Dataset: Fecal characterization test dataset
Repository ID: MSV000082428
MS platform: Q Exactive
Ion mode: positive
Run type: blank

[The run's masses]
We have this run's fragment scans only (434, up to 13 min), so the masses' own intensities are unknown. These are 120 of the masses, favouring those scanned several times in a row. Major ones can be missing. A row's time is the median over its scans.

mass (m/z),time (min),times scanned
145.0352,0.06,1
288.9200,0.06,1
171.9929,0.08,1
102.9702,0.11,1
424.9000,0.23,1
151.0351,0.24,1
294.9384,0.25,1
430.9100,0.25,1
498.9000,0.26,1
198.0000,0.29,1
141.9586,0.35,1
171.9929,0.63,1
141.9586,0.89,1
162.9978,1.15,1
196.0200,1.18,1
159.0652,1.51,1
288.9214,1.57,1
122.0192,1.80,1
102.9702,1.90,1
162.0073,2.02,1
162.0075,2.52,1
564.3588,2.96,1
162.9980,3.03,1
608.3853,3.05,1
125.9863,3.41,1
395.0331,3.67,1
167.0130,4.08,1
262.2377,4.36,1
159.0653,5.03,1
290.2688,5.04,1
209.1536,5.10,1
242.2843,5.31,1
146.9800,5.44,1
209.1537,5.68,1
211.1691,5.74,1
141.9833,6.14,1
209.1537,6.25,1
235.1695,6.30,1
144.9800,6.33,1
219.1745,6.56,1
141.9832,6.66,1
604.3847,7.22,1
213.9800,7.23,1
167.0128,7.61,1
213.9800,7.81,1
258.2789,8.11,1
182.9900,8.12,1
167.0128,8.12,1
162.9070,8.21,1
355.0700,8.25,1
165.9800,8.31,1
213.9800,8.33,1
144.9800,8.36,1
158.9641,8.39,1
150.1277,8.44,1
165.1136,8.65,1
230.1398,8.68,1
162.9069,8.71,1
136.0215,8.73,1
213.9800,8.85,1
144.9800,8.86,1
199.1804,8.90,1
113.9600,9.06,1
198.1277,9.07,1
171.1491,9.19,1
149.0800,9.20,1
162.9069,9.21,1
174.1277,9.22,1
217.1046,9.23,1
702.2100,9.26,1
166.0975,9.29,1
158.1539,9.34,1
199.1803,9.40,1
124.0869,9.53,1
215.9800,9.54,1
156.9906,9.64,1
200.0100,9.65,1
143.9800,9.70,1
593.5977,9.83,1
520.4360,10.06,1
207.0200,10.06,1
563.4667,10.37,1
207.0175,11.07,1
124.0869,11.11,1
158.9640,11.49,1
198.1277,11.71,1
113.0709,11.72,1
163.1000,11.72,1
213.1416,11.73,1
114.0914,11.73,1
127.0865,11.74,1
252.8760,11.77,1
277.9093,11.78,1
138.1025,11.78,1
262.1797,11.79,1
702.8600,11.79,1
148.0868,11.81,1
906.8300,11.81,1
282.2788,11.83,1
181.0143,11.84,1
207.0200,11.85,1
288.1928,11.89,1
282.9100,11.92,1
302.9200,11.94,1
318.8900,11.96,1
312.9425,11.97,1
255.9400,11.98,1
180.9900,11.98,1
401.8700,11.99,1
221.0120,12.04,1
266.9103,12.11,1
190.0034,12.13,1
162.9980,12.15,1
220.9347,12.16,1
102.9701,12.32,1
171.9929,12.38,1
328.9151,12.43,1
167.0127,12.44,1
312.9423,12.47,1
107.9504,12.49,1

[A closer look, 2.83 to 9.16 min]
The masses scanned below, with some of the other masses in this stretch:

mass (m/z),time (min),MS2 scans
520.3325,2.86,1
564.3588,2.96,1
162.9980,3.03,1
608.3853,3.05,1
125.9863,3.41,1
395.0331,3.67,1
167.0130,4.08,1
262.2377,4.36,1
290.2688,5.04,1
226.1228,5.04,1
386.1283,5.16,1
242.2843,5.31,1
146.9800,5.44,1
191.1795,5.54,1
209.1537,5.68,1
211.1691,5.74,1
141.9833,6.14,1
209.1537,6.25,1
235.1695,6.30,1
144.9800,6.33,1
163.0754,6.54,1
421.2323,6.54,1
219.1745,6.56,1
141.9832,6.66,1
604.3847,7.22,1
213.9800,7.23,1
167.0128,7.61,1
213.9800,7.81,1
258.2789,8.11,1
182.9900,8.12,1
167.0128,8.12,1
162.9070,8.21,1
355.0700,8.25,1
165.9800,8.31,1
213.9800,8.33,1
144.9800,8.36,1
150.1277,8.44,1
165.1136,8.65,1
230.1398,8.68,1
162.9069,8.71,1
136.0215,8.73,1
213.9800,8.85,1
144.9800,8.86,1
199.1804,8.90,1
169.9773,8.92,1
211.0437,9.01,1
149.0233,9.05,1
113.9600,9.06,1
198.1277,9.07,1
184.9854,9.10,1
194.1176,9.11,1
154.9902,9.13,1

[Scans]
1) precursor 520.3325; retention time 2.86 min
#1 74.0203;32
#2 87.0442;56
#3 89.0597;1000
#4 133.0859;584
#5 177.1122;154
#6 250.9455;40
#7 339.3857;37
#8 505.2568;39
[M+NH4]+ of C22H46O12: undecaethylene glycol, OCCOCCOCCOCCOCCOCCOCCOCCOCCOCCOCCO. Confidence 0.95. Class: Organooxygen compounds.
Chance of each structure for C22H46O12 [M+NH4]+: undecaethylene glycol, OCCOCCOCCOCCOCCOCCOCCOCCOCCOCCOCCO 95%; none of these 5%
Peaks: 177.1122 C8H17O4+; 133.0859 C6H13O3+; 89.0597 C4H9O2+; 87.0442 C4H7O2+

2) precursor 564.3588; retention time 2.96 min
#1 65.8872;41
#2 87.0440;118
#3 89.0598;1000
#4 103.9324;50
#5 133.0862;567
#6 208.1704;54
[M+NH4]+ of C24H50O13: dodecaethylene glycol, OCCOCCOCCOCCOCCOCCOCCOCCOCCOCCOCCOCCO. Confidence 0.95. Class: Organooxygen compounds.
Chance of each structure for C24H50O13 [M+NH4]+: dodecaethylene glycol, OCCOCCOCCOCCOCCOCCOCCOCCOCCOCCOCCOCCO 95%; none of these 5%
Peaks: 208.1704 C13H22NO+; 133.0862 C6H13O3+; 89.0598 C4H9O2+; 87.0440 C4H7O2+

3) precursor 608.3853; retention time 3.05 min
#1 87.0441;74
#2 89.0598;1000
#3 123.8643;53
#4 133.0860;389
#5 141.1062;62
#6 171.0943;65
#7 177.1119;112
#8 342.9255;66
[M+NH4]+ of C26H54O14: HO-PEG13-OH, OCCOCCOCCOCCOCCOCCOCCOCCOCCOCCOCCOCCOCCO. Confidence 0.96. Class: Organooxygen compounds.
Chance of each structure for C26H54O14 [M+NH4]+: HO-PEG13-OH, OCCOCCOCCOCCOCCOCCOCCOCCOCCOCCOCCOCCOCCO 96%; none of these 4%
Peaks: 177.1119 C8H17O4+; 133.0860 C6H13O3+; 89.0598 C4H9O2+; 87.0441 C4H7O2+

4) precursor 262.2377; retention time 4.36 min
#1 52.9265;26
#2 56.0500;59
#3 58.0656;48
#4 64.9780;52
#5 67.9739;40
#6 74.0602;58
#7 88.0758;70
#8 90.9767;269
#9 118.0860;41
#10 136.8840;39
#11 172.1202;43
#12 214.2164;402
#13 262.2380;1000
Composition C14H32NO3+; not identified further. Confidence 0.94. Class: Organonitrogen compounds.
Chance of each structure for C14H32NO3 [M]+: CCCCCCCCCC[N+](O)(CCO)CCO (in silico) 15%; none of these 85%
Peaks: 262.2380 C14H32NO3+ (precursor); 214.2164 C13H28NO+ loss of CH4O2; 118.0860 C5H12NO2+ loss of C9H20O; 88.0758 C4H10NO+ loss of C10H22O2; 74.0602 C3H8NO+ loss of C11H24O2; 58.0656 C3H8N+; 56.0500 C3H6N+

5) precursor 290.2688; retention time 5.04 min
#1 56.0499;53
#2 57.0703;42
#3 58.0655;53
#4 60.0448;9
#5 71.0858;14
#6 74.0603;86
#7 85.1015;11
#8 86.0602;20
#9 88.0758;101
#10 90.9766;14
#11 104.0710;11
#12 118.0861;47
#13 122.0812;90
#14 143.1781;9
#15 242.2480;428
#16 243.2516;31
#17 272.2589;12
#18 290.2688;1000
Composition C16H36NO3+; not identified further. Confidence 0.99. Class: Organonitrogen compounds.
Peaks: 290.2688 C16H36NO3+ (precursor); 242.2480 C15H32NO+ loss of CH4O2; 122.0812 C4H12NO3+ loss of C12H24; 118.0861 C5H12NO2+ loss of C11H24O; 88.0758 C4H10NO+; 86.0602 C4H8NO+; 74.0603 C3H8NO+; 58.0655 C3H8N+; 57.0703 C4H9+; 56.0499 C3H6N+

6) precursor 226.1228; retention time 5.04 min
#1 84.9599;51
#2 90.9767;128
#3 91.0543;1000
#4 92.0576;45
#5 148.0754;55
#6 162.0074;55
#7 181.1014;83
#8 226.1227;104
Composition C15H16NO+; not identified further. Confidence 1.00.
Peaks: 226.1227 C15H16NO+ (precursor); 181.1014 C14H13+ loss of CH3NO; 148.0754 C9H10NO+ loss of C6H6; 91.0543 C7H7+ loss of C8H9NO

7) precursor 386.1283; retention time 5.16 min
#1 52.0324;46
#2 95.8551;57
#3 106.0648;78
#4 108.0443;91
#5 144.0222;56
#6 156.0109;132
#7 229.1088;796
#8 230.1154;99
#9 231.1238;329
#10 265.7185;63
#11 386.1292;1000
C18H20N5O3S+; most likely C18H19N5O3S as [M+H]+. No structure assigned. Confidence 0.97. Class: Benzene and substituted derivatives.
Chance of each structure for C18H19N5O3S [M+H]+: Nc1ccc(S(=O)(=O)Nc2nc3ccccc3nc2N2CCOCC2)cc1 11%; none of these 89%
Peaks: 386.1292 C18H20N5O3S+ (precursor); 231.1238 C12H15N4O+ loss of C6H5NO2S; 230.1154 C12H14N4O+•; 229.1088 C12H13N4O+ loss of C6H7NO2S; 156.0109 C6H6NO2S+; 144.0222 C4H6N3OS+; 108.0443 C6H6NO+; 106.0648 C7H8N+

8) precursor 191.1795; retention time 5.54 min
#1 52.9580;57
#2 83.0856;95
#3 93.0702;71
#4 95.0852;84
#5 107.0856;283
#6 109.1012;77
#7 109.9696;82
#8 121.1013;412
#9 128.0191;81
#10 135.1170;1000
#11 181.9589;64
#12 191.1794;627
Composition C14H23+; not identified further. Confidence 1.00.
Peaks: 191.1794 C14H23+ (precursor); 135.1170 C10H15+ loss of C4H8; 121.1013 C9H13+ loss of C5H10; 109.1012 C8H13+ loss of C6H10; 107.0856 C8H11+ loss of C6H12; 95.0852 C7H11+ loss of C7H12; 93.0702 C7H9+ loss of C7H14; 83.0856 C6H11+ loss of C8H12

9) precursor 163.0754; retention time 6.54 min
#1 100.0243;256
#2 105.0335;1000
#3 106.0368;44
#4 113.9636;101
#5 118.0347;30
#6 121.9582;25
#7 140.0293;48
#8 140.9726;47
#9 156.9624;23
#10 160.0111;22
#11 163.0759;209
Composition C10H11O2+; not identified further. Confidence 0.98.
Peaks: 163.0759 C10H11O2+ (precursor); 105.0335 C7H5O+ loss of C3H6O

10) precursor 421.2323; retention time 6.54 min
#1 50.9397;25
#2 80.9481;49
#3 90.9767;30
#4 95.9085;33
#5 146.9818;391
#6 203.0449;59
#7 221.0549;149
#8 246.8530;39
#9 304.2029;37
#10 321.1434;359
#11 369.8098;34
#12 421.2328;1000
C18H39NaO7P+; most likely C18H39O7P as [M+Na]+. No structure assigned. Confidence 0.98. Class: Organic phosphoric acids and derivatives.
Chance of each structure for C18H39O7P [M+Na]+: Tri(butoxyethyl)phosphate, CCCCOCCOP(=O)(OCCOCCCC)OCCOCCCC 17%; none of these 83%
Peaks: 421.2328 C18H39NaO7P+ (precursor); 321.1434 C12H27NaO6P+ loss of C6H12O; 221.0549 C6H15NaO5P+; 203.0449 C6H13NaO4P+; 146.9818 C2H5NaO4P+

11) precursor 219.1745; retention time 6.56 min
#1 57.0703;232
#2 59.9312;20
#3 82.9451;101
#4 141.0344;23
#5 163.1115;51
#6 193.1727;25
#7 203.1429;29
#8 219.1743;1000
C15H23O+; most likely C15H22O as [M+H]+. No structure assigned. Confidence 0.94.
Chance of each structure: 3,5-Di-tert-butylbenzaldehyde, CC(C)(C)c1cc(C=O)cc(C(C)(C)C)c1 as [M+H]+ 37%; 3,5-Di-tert-butyl-4-hydroxybenzyl alcohol, CC(C)(C)c1cc(CO)cc(C(C)(C)C)c1O as [M+H-H2O]+ 5%; none of these 58%
Peaks: 219.1743 C15H23O+ (precursor); 203.1429 C14H19O+ loss of CH4; 163.1115 C11H15O+ loss of C4H8; 57.0703 C4H9+ loss of C11H14O

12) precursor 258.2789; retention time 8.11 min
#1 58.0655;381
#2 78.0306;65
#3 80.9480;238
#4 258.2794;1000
Composition C16H36NO+; not identified further. Confidence 0.98.
Peaks: 258.2794 C16H36NO+ (precursor); 58.0655 C3H8N+

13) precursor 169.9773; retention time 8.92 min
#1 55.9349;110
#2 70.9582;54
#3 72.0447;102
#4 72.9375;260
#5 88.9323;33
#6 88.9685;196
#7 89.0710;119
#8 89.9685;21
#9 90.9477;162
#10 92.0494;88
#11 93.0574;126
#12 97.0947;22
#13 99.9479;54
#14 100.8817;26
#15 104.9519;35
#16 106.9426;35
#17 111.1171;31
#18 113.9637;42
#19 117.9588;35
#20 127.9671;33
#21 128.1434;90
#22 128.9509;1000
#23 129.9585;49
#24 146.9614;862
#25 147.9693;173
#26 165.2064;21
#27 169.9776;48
Likely inorganic or metal-containing ion. Confidence 0.80.

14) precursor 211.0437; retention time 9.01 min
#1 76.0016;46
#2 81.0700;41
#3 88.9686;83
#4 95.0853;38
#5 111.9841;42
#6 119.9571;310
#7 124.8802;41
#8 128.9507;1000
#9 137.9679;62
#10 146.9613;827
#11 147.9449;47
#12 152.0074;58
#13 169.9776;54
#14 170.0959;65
Likely inorganic or metal-containing ion. Confidence 0.80.

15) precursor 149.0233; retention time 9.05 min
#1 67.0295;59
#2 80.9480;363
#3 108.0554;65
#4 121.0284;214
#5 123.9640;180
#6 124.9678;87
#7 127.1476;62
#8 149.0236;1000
Composition C8H5O3+; not identified further. This scan alone may not settle the call.

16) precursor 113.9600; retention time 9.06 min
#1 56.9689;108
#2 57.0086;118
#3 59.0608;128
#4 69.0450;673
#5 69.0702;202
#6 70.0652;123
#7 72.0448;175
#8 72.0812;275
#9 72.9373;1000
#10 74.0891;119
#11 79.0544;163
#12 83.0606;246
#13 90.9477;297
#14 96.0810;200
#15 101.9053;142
Likely inorganic or metal-containing ion. This scan alone may not settle the call. Confidence 0.78.

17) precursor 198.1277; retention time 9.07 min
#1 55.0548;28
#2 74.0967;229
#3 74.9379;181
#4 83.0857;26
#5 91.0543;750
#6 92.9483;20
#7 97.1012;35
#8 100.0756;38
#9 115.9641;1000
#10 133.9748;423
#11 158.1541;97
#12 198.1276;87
Composition C14H16N+; not identified further. Much of the strong signal is not assigned to this ion.

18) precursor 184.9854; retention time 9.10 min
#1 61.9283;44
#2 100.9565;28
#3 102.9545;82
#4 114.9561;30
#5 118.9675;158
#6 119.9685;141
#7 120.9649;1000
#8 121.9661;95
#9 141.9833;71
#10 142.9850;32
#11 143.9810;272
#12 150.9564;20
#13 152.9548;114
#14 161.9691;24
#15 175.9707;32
Likely inorganic or metal-containing ion. Confidence 0.80.

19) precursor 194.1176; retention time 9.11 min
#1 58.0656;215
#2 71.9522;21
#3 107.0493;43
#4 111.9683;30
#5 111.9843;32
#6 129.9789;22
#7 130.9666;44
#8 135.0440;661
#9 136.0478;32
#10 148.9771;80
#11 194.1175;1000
[M]+ of C11H16NO2; a weak lead is (4-carboxyphenyl)methyl-trimethylazanium, C[N+](C)(C)Cc1ccc(C(=O)O)cc1 or something close to it. Confidence 0.52.
Chance of each structure for C11H16NO2 [M]+: (4-carboxyphenyl)methyl-trimethylazanium, C[N+](C)(C)Cc1ccc(C(=O)O)cc1 34%; (3-carboxyphenyl)methyl-trimethylazanium, C[N+](C)(C)Cc1cccc(C(=O)O)c1 6%; none of these 60%
Peaks: 194.1175 C11H16NO2+ (precursor); 135.0440 C8H7O2+ loss of C3H9N; 107.0493 C7H7O+ loss of C4H9NO; 58.0656 C3H8N+ loss of C8H8O2

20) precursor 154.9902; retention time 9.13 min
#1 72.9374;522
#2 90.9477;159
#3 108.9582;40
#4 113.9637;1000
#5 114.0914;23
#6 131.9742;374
Likely inorganic or metal-containing ion. Confidence 0.80.

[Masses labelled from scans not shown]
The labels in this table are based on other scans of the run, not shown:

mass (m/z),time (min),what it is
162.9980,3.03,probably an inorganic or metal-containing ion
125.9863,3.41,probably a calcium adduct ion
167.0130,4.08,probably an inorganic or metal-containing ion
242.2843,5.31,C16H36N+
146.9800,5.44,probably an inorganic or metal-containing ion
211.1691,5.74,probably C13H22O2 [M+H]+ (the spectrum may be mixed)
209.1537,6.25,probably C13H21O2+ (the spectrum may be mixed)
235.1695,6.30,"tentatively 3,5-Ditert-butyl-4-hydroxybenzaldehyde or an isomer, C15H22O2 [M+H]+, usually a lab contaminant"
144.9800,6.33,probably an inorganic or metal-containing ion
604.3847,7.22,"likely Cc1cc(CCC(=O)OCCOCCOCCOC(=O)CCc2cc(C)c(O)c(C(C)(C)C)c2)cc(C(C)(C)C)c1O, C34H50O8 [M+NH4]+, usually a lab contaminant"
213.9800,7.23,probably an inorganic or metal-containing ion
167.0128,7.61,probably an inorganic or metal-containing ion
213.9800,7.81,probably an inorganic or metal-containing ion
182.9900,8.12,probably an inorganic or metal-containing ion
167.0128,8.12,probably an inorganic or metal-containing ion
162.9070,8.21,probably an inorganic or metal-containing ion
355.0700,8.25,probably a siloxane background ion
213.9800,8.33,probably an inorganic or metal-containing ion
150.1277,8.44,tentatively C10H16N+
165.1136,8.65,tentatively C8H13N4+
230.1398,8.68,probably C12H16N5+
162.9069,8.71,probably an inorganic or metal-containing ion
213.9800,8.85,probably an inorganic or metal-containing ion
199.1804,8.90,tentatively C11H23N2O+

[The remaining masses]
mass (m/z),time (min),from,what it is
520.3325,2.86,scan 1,"undecaethylene glycol, C22H46O12 [M+NH4]+, usually a lab contaminant"
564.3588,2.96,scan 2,"dodecaethylene glycol, C24H50O13 [M+NH4]+, usually a lab contaminant"
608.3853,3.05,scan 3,"HO-PEG13-OH, C26H54O14 [M+NH4]+, usually a lab contaminant"
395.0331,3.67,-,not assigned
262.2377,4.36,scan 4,C14H32NO3+
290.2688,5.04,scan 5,C16H36NO3+
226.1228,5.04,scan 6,C15H16NO+
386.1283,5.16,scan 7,probably C18H19N5O3S [M+H]+
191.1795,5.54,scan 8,C14H23+
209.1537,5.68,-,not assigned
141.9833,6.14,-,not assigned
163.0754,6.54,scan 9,C10H11O2+
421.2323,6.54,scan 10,probably C18H39O7P [M+Na]+
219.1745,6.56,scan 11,probably C15H22O [M+H]+
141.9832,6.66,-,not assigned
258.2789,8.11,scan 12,C16H36NO+
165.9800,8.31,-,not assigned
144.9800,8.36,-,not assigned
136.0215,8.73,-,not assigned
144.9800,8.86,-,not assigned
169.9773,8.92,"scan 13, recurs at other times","probably an inorganic or metal-containing ion (perhaps background, or a peak's tail)"
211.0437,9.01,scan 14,probably an inorganic or metal-containing ion
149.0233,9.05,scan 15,probably C8H5O3+
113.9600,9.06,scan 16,probably an inorganic or metal-containing ion
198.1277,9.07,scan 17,probably C14H16N+ (the spectrum may be mixed)
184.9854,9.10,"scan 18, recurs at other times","probably an inorganic or metal-containing ion (perhaps background, or a peak's tail)"
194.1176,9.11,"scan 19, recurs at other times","tentatively (4-carboxyphenyl)methyl-trimethylazanium or an isomer, C11H16NO2 [M]+, usually a lab contaminant (perhaps background, or a peak's tail)"
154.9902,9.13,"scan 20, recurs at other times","probably an inorganic or metal-containing ion (perhaps background, or a peak's tail)"